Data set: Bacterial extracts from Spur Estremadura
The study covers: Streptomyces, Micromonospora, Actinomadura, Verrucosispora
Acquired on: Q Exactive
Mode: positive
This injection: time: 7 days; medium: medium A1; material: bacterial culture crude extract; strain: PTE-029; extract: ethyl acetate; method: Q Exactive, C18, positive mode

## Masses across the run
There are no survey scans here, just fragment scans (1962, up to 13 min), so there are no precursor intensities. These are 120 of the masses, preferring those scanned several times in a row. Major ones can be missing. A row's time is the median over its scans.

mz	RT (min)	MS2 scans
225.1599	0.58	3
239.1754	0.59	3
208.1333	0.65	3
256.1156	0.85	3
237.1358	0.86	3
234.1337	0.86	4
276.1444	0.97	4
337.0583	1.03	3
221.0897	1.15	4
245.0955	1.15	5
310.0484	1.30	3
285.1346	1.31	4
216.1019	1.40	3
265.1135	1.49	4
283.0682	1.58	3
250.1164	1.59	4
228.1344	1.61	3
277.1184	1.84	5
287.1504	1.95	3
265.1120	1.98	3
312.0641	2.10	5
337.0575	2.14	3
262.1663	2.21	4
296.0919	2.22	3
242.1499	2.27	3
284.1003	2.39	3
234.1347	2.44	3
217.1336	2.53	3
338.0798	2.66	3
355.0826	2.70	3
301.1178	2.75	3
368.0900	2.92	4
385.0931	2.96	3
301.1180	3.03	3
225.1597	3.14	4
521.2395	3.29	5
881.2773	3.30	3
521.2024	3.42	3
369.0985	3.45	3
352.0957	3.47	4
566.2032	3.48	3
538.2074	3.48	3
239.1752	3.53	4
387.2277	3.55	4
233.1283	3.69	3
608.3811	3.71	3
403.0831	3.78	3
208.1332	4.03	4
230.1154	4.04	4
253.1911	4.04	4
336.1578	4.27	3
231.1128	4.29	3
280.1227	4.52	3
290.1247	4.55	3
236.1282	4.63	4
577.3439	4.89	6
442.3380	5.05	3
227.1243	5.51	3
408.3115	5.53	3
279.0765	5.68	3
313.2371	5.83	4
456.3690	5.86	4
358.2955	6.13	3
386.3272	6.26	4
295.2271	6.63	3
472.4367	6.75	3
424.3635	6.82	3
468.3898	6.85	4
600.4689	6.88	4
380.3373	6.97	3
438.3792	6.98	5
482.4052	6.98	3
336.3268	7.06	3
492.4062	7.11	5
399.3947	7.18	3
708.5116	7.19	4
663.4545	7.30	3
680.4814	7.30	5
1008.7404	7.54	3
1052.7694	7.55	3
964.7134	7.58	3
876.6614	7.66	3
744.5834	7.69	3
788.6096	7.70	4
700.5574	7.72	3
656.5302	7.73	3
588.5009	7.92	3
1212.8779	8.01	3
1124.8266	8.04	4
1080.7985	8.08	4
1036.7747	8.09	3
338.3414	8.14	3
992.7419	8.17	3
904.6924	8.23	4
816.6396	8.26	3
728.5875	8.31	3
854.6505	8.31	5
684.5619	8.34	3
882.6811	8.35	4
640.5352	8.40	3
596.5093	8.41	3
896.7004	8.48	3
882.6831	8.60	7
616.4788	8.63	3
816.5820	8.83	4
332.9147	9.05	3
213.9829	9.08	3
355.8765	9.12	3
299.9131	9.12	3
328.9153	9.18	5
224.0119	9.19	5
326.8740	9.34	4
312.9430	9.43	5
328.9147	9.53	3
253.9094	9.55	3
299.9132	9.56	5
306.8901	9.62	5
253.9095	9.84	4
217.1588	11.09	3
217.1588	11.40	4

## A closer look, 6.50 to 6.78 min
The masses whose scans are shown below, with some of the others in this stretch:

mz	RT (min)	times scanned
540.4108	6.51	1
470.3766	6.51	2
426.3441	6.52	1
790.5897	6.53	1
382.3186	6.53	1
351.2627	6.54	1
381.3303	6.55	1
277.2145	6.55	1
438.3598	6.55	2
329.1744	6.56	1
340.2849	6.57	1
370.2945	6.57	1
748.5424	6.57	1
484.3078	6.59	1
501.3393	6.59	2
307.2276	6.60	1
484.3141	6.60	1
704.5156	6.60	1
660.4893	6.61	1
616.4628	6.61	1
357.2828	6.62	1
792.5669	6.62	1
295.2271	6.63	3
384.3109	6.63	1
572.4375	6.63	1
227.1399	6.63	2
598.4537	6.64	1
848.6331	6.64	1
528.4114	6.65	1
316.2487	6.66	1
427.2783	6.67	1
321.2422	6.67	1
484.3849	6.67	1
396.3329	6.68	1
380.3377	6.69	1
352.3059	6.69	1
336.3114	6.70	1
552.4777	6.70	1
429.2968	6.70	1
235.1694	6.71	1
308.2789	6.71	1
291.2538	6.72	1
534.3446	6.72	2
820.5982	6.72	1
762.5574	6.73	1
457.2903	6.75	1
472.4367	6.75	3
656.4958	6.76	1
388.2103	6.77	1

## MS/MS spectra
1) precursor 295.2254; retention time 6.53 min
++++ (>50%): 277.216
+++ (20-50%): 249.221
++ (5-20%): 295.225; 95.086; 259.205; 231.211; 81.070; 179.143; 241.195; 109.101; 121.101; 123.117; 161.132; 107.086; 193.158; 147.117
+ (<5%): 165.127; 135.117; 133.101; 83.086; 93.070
Ion C18H31O3+, likely [M+H]+ of C18H30O3; structure open. (p = 0.88).
Chance of each structure for C18H30O3 [M+H]+:
0.08 13-(3-oxocyclopenten-1-yl)tridecanoic acid, O=C(O)CCCCCCCCCCCCC1=CC(=O)CC1
0.04 CCCCCC1=C(CCCCCCCC(=O)O)CCC1=O (in silico)
0.04 8-((1R,5S)-2-oxo-5-pentylcyclopent-3-en-1-yl)octanoic acid, CCCCCC1C=CC(=O)C1CCCCCCCC(=O)O
0.84 none of these
Peak assignments:
295.225 = C18H31O3+ precursor
277.216 = C18H29O2+ loss of H2O
259.205 = C18H27O+ loss of 2 H2O
249.221 = C17H29O+ loss of CH2O2
241.195 = C18H25+ loss of 3 H2O
231.211 = C17H27+ loss of CH2O2 + H2O
193.158 = C13H21O+
179.143 = C12H19O+
165.127 = C11H17O+
161.132 = C12H17+
147.117 = C11H15+
135.117 = C10H15+
133.101 = C10H13+
123.117 = C9H15+
121.101 = C9H13+
109.101 = C8H13+
107.086 = C8H11+
95.086 = C7H11+
93.070 = C7H9+
83.086 = C6H11+
81.070 = C6H9+

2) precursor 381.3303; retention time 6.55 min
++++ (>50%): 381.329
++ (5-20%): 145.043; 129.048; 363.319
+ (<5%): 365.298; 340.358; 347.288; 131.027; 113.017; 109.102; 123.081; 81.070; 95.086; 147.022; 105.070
Mass differences fit H2O to 363.319. Fragments with one fitting formula: 123.081 C8H11O+, 109.102 C8H13+, 81.070 C6H9+.

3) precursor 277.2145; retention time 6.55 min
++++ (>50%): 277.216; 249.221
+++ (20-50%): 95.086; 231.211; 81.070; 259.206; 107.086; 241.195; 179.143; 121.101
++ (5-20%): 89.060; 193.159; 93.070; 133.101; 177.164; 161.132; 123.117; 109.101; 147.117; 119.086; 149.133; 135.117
Composition C18H29O2+; not identified further. (p = 1.00).
Peak assignments:
277.216 = C18H29O2+ precursor
259.206 = C18H27O+ loss of H2O
249.221 = C17H29O+ loss of CO
241.195 = C18H25+ loss of 2 H2O
231.211 = C17H27+ loss of CH2O2
193.159 = C13H21O+ loss of C5H8O
179.143 = C12H19O+ loss of C6H10O
177.164 = C13H21+
161.132 = C12H17+
149.133 = C11H17+
147.117 = C11H15+
135.117 = C10H15+
133.101 = C10H13+
123.117 = C9H15+
121.101 = C9H13+
119.086 = C9H11+
109.101 = C8H13+
107.086 = C8H11+
95.086 = C7H11+
93.070 = C7H9+
81.070 = C6H9+

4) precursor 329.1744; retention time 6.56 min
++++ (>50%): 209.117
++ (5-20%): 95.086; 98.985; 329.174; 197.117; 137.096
Ion C20H25O4+, likely [M+H]+ of C20H24O4; structure open. (p = 0.89).
Peak assignments:
329.174 = C20H25O4+ precursor
209.117 = C12H17O3+
197.117 = C11H17O3+
137.096 = C9H13O+
95.086 = C7H11+

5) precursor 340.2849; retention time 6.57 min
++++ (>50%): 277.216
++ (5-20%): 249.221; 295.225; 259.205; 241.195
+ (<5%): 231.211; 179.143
Ion C20H38NO3+, likely [M+NH4]+ of C20H34O3; structure open. (p = 0.90).
Peak assignments:
277.216 = C18H29O2+
259.205 = C18H27O+
249.221 = C17H29O+ loss of C3H9NO2
241.195 = C18H25+
231.211 = C17H27+
179.143 = C12H19O+

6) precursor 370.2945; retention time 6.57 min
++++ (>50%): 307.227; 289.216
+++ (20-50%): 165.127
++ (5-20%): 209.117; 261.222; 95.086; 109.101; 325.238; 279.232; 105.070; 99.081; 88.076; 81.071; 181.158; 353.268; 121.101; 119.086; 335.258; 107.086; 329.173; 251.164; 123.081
Composition C21H40NO4+; not identified further. (p = 0.99).
Peak assignments:
353.268 = C21H37O4+ loss of NH3
335.258 = C21H35O3+ loss of H2O + NH3
325.238 = C19H33O4+ loss of C2H7N
307.227 = C19H31O3+
289.216 = C19H29O2+
279.232 = C18H31O2+ loss of C3H9NO2
261.222 = C18H29O+
181.158 = C12H21O+
165.127 = C11H17O+
123.081 = C8H11O+
121.101 = C9H13+
119.086 = C9H11+
109.101 = C8H13+
107.086 = C8H11+
105.070 = C8H9+
99.081 = C6H11O+
95.086 = C7H11+
81.071 = C6H9+

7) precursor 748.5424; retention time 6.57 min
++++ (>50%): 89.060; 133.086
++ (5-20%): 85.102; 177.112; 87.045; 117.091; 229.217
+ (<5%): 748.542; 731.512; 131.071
[M+NH4]+ of C36H74O14; a weak lead is CCCCCCCCCCOCCOCCOCCOCCOCCOCCOCCOCCOCCOCCOCCOCCOCCO or something close to it. (p = 0.58). Likely class: Organooxygen compounds.
Peak assignments:
748.542 = C36H78NO14+ precursor
731.512 = C36H75O14+ loss of NH3
229.217 = C14H29O2+
177.112 = C8H17O4+
133.086 = C6H13O3+
131.071 = C6H11O3+
117.091 = C6H13O2+
89.060 = C4H9O2+
87.045 = C4H7O2+
85.102 = C6H13+

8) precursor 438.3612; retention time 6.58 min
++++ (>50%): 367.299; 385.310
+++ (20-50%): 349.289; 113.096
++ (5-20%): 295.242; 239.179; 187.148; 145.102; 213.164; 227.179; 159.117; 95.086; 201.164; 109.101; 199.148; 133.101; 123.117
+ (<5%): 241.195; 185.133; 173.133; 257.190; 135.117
[M+NH4]+ of C26H44O4; a weak lead is CCC(=O)CCC(C)C1CCC2C3C(O)CC4CC(O)CCC4(C)C3CC(O)C12C or something close to it. (p = 0.51). Likely class: Steroids and steroid derivatives.
Chance of each structure for C26H44O4 [M+NH4]+:
0.40 CCC(=O)CCC(C)C1CCC2C3C(O)CC4CC(O)CCC4(C)C3CC(O)C12C
0.07 CC(C=O)CC(C)C1CCC2C3C(O)C(C)C4CC(O)CCC4(C)C3CC(O)C12C
0.04 CC(=O)CCC(C)C1CCC2C3C(O)CC4(C)CC(O)CCC4(C)C3CC(O)C12C
0.04 CCC(=O)CCC(C)C1CCC2C3CC(O)C4CC(O)CCC4(C)C3CC(O)C12C
0.45 none of these
Peak assignments:
385.310 = C26H41O2+ loss of 2 H2O + NH3
367.299 = C26H39O+
349.289 = C26H37+
239.179 = C18H23+
227.179 = C17H23+
213.164 = C16H21+
201.164 = C15H21+
199.148 = C15H19+
187.148 = C14H19+
185.133 = C14H17+
173.133 = C13H17+
159.117 = C12H15+
145.102 = C11H13+
135.117 = C10H15+
133.101 = C10H13+
123.117 = C9H15+
113.096 = C7H13O+
109.101 = C8H13+
95.086 = C7H11+

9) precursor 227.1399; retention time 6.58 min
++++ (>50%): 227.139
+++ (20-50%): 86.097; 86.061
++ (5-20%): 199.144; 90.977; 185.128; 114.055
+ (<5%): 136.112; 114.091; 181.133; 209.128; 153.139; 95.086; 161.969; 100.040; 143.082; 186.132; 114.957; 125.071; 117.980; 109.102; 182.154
Level 3: C11H18N2O3 | [M+H]+ | cyclo(L-Leu-L-4-Hyp) or isomer | CC(C)CC1NC(=O)C2CC(O)CN2C1=O.
Peak assignments:
227.139 = C11H19N2O3+ precursor
199.144 = C10H19N2O2+ loss of CO
181.133 = C10H17N2O+ loss of CH2O2
153.139 = C9H17N2+ loss of C2H2O3
143.082 = C6H11N2O2+ loss of C5H8O
136.112 = C9H14N+ loss of C2H5NO3
114.091 = C6H12NO+
114.055 = C5H8NO2+
86.097 = C5H12N+
86.061 = C4H8NO+

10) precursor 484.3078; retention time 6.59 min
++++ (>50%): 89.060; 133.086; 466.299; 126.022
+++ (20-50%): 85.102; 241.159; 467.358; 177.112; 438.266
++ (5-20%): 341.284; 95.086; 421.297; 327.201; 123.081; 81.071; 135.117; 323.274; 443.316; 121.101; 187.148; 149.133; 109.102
[M+H]+ of C26H45NO5S: Taurolithocholic acid, CC(CCC(=O)NCCS(=O)(=O)O)C1CCC2C3CCC4CC(O)CCC4(C)C3CCC12C, or an isomer much like it. (p = 0.96).
Chance of each structure for C26H45NO5S [M+H]+:
0.46 Taurolithocholic acid, CC(CCC(=O)NCCS(=O)(=O)O)C1CCC2C3CCC4CC(O)CCC4(C)C3CCC12C
0.05 CC(CCC(=O)NCCS(=O)(=O)O)C1CCC2C3CCC4CC(O)CCC4(C)C3CC(C)C12
0.04 CC(CCC(=O)NCCS(=O)(=O)O)C1CCC2C3C(O)CC4CCCCC4(C)C3CCC12C
0.03 CCOS(=O)(=O)NC(=O)CCC(C)C1CCC2C3CCC4CC(O)CCC4(C)C3CCC12C
0.03 CC1CCC2(C)C(C1)CC(O)C1C3CCC(C(C)CCC(=O)NCCS(=O)(=O)O)C3CCC12
0.39 none of these
Peak assignments:
466.299 = C26H44NO4S+ loss of H2O
438.266 = C24H40NO4S+ loss of C2H6O
341.284 = C24H37O+
323.274 = C24H35+
241.159 = C17H21O+
187.148 = C14H19+
149.133 = C11H17+
135.117 = C10H15+
126.022 = C2H8NO3S+
123.081 = C8H11O+
121.101 = C9H13+
109.102 = C8H13+
95.086 = C7H11+
85.102 = C6H13+
81.071 = C6H9+

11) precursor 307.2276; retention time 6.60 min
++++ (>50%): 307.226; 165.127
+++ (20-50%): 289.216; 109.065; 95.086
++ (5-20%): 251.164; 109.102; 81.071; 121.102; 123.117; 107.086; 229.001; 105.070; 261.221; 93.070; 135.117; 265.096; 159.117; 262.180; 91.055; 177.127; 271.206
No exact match. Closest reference: FA 18:2;O3 ([M+H-2H2O]+ 293.2111), shifted by +14.0157 (+CH2). Ion formula C19H31O3+. The scaffold is a hypothesis.
Peak assignments:
307.226 = C19H31O3+ precursor
289.216 = C19H29O2+ loss of H2O
271.206 = C19H27O+ loss of 2 H2O
261.221 = C18H29O+ loss of CH2O2
177.127 = C12H17O+
165.127 = C11H17O+
159.117 = C12H15+
135.117 = C10H15+
123.117 = C9H15+
121.102 = C9H13+
109.102 = C8H13+
109.065 = C7H9O+
107.086 = C8H11+
105.070 = C8H9+
95.086 = C7H11+
93.070 = C7H9+
91.055 = C7H7+
81.071 = C6H9+

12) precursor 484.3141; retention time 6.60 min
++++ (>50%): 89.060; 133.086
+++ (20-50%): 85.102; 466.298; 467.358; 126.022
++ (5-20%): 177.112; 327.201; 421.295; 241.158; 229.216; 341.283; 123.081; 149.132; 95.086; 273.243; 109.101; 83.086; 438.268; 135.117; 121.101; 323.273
Fragments with one fitting formula: 149.132 C11H17+, 135.117 C10H15+, 133.086 C6H13O3+, 123.081 C8H11O+, 121.101 C9H13+, 109.101 C8H13+, 95.086 C7H11+, 89.060 C4H9O2+, 85.102 C6H13+, 83.086 C6H11+. Commonly read as 133.086 (polyethylene glycol unit), 89.060 (polyethylene glycol unit), though other structures fit.

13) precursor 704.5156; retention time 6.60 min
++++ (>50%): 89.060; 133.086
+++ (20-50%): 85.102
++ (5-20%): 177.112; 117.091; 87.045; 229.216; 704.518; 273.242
[M+NH4]+ of C34H70O13; a weak lead is CCCCCCCCCCOCCOCCOCCOCCOCCOCCOCCOCCOCCOCCOCCOCCO or something close to it. (p = 0.54). Likely class: Organooxygen compounds.
Peak assignments:
704.518 = C34H74NO13+ precursor
273.242 = C16H33O3+
229.216 = C14H29O2+
177.112 = C8H17O4+
133.086 = C6H13O3+
117.091 = C6H13O2+
89.060 = C4H9O2+
87.045 = C4H7O2+
85.102 = C6H13+

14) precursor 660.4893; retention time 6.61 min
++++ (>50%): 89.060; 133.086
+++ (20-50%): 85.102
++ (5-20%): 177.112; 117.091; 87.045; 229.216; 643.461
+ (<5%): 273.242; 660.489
[M+NH4]+ of C32H66O12; a weak lead is CCCCCCCCCCOCCOCCOCCOCCOCCOCCOCCOCCOCCOCCOCCO or something close to it. (p = 0.59). Likely class: Organooxygen compounds.
Peak assignments:
660.489 = C32H70NO12+ precursor
643.461 = C32H67O12+ loss of NH3
273.242 = C16H33O3+
229.216 = C14H29O2+
177.112 = C8H17O4+
133.086 = C6H13O3+
117.091 = C6H13O2+
89.060 = C4H9O2+
87.045 = C4H7O2+
85.102 = C6H13+

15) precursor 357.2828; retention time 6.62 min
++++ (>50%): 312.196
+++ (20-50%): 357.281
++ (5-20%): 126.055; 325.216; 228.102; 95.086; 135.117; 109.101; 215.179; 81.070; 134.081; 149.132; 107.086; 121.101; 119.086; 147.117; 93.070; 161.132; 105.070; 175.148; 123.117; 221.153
Best ion formula, uncertain: C20H38NO4+. What was isolated is the M+1 isotope of that ion.

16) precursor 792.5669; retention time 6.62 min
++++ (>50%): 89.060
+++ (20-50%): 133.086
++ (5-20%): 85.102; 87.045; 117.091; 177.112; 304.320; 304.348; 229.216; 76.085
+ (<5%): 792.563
Fragments with one fitting formula: 133.086 C6H13O3+, 117.091 C6H13O2+, 89.060 C4H9O2+, 87.045 C4H7O2+, 85.102 C6H13+. Commonly read as 133.086 (polyethylene glycol unit), 89.060 (polyethylene glycol unit), though other structures fit.

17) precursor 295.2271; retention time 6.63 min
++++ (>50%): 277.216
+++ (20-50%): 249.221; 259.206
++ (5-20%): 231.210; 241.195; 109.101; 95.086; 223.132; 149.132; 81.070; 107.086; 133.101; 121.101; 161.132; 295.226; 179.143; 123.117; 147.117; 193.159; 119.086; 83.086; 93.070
Ion C18H31O3+, likely [M+H]+ of C18H30O3; structure open. (p = 0.87).
Chance of each structure for C18H30O3 [M+H]+:
0.08 13-(3-oxocyclopenten-1-yl)tridecanoic acid, O=C(O)CCCCCCCCCCCCC1=CC(=O)CC1
0.04 CCCCCC1=C(CCCCCCCC(=O)O)CCC1=O (in silico)
0.04 8-((1R,5S)-2-oxo-5-pentylcyclopent-3-en-1-yl)octanoic acid, CCCCCC1C=CC(=O)C1CCCCCCCC(=O)O
0.84 none of these
Peak assignments:
295.226 = C18H31O3+ precursor
277.216 = C18H29O2+ loss of H2O
259.206 = C18H27O+ loss of 2 H2O
249.221 = C17H29O+ loss of CH2O2
241.195 = C18H25+ loss of 3 H2O
231.210 = C17H27+ loss of CH2O2 + H2O
223.132 = C13H19O3+ loss of C5H12
193.159 = C13H21O+
179.143 = C12H19O+
161.132 = C12H17+
149.132 = C11H17+
147.117 = C11H15+
133.101 = C10H13+
123.117 = C9H15+
121.101 = C9H13+
119.086 = C9H11+
109.101 = C8H13+
107.086 = C8H11+
95.086 = C7H11+
93.070 = C7H9+
83.086 = C6H11+
81.070 = C6H9+

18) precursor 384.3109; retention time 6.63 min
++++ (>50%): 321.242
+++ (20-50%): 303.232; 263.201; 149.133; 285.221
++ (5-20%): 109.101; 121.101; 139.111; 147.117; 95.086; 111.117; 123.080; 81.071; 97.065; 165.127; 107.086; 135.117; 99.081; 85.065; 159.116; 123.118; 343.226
Ion C22H42NO4+, likely [M+NH4]+ of C22H38O4; structure open. (p = 0.87).
Peak assignments:
321.242 = C20H33O3+
303.232 = C20H31O2+
285.221 = C20H29O+
165.127 = C11H17O+
159.116 = C12H15+
149.133 = C11H17+
147.117 = C11H15+
139.111 = C9H15O+
135.117 = C10H15+
123.118 = C9H15+
123.080 = C8H11O+
121.101 = C9H13+
111.117 = C8H15+
109.101 = C8H13+
107.086 = C8H11+
99.081 = C6H11O+
97.065 = C6H9O+
95.086 = C7H11+
85.065 = C5H9O+
81.071 = C6H9+

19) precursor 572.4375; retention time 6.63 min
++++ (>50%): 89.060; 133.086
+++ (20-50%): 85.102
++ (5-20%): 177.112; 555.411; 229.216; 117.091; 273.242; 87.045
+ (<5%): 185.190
[M+NH4]+ of C28H58O10; a weak lead is CCCCCCCCCCOCCOCCOCCOCCOCCOCCOCCOCCOCCO or something close to it. (p = 0.52). Likely class: Organooxygen compounds.
Peak assignments:
555.411 = C28H59O10+ loss of NH3
273.242 = C16H33O3+
229.216 = C14H29O2+
185.190 = C12H25O+
177.112 = C8H17O4+
133.086 = C6H13O3+
117.091 = C6H13O2+
89.060 = C4H9O2+
87.045 = C4H7O2+
85.102 = C6H13+

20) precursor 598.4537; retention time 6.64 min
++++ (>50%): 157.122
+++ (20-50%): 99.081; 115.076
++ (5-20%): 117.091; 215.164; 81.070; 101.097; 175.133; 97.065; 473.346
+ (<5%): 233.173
Ion C30H64NO10+, likely [M+NH4]+ of C30H60O10; structure open. (p = 0.90). Likely class: Organooxygen compounds.
Chance of each structure for C30H60O10 [M+NH4]+:
0.16 C=CCOCC(C)OCC(C)OCC(C)OCC(C)OCC(C)OCC(C)OCC(C)OCC(C)OCC(C)O (in silico)
0.04 C=CCOC(C)COC(C)COC(C)COC(C)COC(C)COC(C)COC(C)COC(C)COC(C)CO (in silico)
0.03 1,5,9,13,17,21,25,29,33,37-decaoxacyclotetracontane, C1COCCCOCCCOCCCOCCCOCCCOCCCOCCCOCCCOCCCOC1
0.77 none of these
Peak assignments:
215.164 = C12H23O3+
175.133 = C9H19O3+
157.122 = C9H17O2+
117.091 = C6H13O2+
115.076 = C6H11O2+
101.097 = C6H13O+
99.081 = C6H11O+
97.065 = C6H9O+
81.070 = C6H9+

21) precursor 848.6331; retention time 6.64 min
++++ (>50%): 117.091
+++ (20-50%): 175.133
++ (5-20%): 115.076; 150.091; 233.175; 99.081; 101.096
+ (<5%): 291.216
Likely CC(O)COC(C)COC(C)COC(C)COC(C)COC(C)COC(C)COC(C)COC(C)COC(C)COC(C)COC(C)COC(C)COC(C)CO (C42H86O15, [M+NH4]+). (p = 0.77). Likely class: Organooxygen compounds.
Chance of each structure for C42H86O15 [M+NH4]+:
0.77 CC(O)COC(C)COC(C)COC(C)COC(C)COC(C)COC(C)COC(C)COC(C)COC(C)COC(C)COC(C)COC(C)COC(C)CO
0.23 none of these
Peak assignments:
291.216 = C15H31O5+
233.175 = C12H25O4+
175.133 = C9H19O3+
150.091 = C9H12NO+
117.091 = C6H13O2+
115.076 = C6H11O2+
101.096 = C6H13O+
99.081 = C6H11O+

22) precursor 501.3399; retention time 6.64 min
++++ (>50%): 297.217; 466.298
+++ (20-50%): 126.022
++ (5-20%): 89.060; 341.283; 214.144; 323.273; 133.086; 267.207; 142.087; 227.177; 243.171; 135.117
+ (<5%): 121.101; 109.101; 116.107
Fragments with one fitting formula: 142.087 C7H12NO2+, 135.117 C10H15+, 89.060 C4H9O2+.

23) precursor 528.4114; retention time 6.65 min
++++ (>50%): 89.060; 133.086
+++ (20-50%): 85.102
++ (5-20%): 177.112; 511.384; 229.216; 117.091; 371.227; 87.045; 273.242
[M+NH4]+ of C26H54O9; a weak lead is CCCCCCCCCCOCCOCCOCCOCCOCCOCCOCCOCCO or something close to it. (p = 0.70). Likely class: Organooxygen compounds.
Peak assignments:
511.384 = C26H55O9+ loss of NH3
371.227 = C16H35O9+
273.242 = C16H33O3+
229.216 = C14H29O2+
177.112 = C8H17O4+
133.086 = C6H13O3+
117.091 = C6H13O2+
89.060 = C4H9O2+
87.045 = C4H7O2+
85.102 = C6H13+

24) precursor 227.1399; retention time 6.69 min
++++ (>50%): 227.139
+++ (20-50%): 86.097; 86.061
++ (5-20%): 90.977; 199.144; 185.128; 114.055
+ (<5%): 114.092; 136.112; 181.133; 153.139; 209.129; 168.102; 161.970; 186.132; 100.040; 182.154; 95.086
Level 3: C11H18N2O3 | [M+H]+ | cyclo(L-Leu-L-4-Hyp) or isomer | CC(C)CC1NC(=O)C2CC(O)CN2C1=O. Class: Organic acids and derivatives / Carboxylic acids and derivatives.
Peak assignments:
227.139 = C11H19N2O3+ precursor
199.144 = C10H19N2O2+ loss of CO
181.133 = C10H17N2O+ loss of CH2O2
153.139 = C9H17N2+ loss of C2H2O3
136.112 = C9H14N+ loss of C2H5NO3
114.092 = C6H12NO+
114.055 = C5H8NO2+
86.097 = C5H12N+
86.061 = C4H8NO+

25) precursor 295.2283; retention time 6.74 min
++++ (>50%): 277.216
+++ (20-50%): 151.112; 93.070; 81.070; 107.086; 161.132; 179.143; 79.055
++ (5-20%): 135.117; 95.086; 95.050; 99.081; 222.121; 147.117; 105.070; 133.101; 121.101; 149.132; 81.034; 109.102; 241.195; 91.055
Ion C18H31O3+, likely [M+H]+ of C18H30O3; structure open. (p = 0.97). Likely class: Fatty Acyls.
Peak assignments:
277.216 = C18H29O2+ loss of H2O
241.195 = C18H25+ loss of 3 H2O
179.143 = C12H19O+
161.132 = C12H17+
151.112 = C10H15O+
149.132 = C11H17+
147.117 = C11H15+
135.117 = C10H15+
133.101 = C10H13+
121.101 = C9H13+
109.102 = C8H13+
107.086 = C8H11+
105.070 = C8H9+
99.081 = C6H11O+
95.086 = C7H11+
95.050 = C6H7O+
93.070 = C7H9+
91.055 = C7H7+
81.070 = C6H9+
81.034 = C5H5O+
79.055 = C6H7+

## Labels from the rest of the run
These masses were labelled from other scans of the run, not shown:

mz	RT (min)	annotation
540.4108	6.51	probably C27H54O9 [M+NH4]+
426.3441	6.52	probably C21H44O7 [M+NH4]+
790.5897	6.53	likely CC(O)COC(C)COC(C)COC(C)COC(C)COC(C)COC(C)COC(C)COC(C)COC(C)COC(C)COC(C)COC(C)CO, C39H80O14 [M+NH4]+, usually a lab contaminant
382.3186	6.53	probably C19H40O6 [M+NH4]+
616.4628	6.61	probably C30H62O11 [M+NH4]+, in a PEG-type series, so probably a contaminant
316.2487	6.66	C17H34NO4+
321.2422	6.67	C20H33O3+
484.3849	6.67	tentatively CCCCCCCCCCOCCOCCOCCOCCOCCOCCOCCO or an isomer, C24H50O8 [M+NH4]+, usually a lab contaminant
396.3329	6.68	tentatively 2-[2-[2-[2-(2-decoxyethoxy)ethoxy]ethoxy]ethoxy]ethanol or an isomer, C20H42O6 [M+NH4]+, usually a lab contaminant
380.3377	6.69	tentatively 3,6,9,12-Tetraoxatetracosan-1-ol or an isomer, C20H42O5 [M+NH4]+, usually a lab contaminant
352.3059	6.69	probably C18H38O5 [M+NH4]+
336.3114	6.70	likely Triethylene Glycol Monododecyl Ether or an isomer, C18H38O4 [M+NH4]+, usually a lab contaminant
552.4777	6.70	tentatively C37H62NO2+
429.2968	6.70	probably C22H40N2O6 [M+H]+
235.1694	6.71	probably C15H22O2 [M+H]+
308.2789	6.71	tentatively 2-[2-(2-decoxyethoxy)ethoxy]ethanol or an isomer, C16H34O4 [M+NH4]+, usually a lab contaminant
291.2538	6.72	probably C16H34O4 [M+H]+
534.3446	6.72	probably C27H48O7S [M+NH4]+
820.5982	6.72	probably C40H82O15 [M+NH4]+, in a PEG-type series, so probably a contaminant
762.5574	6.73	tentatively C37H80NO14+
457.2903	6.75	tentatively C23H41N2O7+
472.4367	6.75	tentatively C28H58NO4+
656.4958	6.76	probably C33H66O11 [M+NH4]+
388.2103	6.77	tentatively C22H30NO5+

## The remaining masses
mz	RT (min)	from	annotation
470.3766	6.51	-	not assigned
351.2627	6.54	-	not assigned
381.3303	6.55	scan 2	not assigned
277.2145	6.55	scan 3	C18H29O2+
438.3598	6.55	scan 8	tentatively CCC(=O)CCC(C)C1CCC2C3C(O)CC4CC(O)CCC4(C)C3CC(O)C12C or an isomer, C26H44O4 [M+NH4]+
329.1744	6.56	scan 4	probably C20H24O4 [M+H]+
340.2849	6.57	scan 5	probably C20H34O3 [M+NH4]+
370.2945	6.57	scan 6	C21H40NO4+
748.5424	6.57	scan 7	tentatively CCCCCCCCCCOCCOCCOCCOCCOCCOCCOCCOCCOCCOCCOCCOCCOCCO or an isomer, C36H74O14 [M+NH4]+, usually a lab contaminant
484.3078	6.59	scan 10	Taurolithocholic acid or an isomer, C26H45NO5S [M+H]+
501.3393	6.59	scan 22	not assigned
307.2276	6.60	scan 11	C19H31O3+
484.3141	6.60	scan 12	not assigned
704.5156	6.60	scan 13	tentatively CCCCCCCCCCOCCOCCOCCOCCOCCOCCOCCOCCOCCOCCOCCOCCO or an isomer, C34H70O13 [M+NH4]+, usually a lab contaminant
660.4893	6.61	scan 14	tentatively CCCCCCCCCCOCCOCCOCCOCCOCCOCCOCCOCCOCCOCCOCCO or an isomer, C32H66O12 [M+NH4]+, usually a lab contaminant
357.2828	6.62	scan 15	perhaps an isotope peak of C20H38NO4+
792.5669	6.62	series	probably an ethoxylated polymer, in a series with steps of C2H4O
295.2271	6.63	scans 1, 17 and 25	probably C18H30O3 [M+H]+
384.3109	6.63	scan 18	probably C22H38O4 [M+NH4]+
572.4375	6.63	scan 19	tentatively CCCCCCCCCCOCCOCCOCCOCCOCCOCCOCCOCCOCCO or an isomer, C28H58O10 [M+NH4]+, usually a lab contaminant
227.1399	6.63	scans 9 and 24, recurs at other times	tentatively cyclo(L-Leu-L-4-Hyp) or an isomer, C11H18N2O3 [M+H]+ (perhaps background, or a peak's tail)
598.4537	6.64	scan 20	probably C30H60O10 [M+NH4]+
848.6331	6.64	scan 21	likely CC(O)COC(C)COC(C)COC(C)COC(C)COC(C)COC(C)COC(C)COC(C)COC(C)COC(C)COC(C)COC(C)COC(C)CO, C42H86O15 [M+NH4]+, usually a lab contaminant
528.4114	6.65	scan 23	tentatively CCCCCCCCCCOCCOCCOCCOCCOCCOCCOCCOCCO or an isomer, C26H54O9 [M+NH4]+, usually a lab contaminant
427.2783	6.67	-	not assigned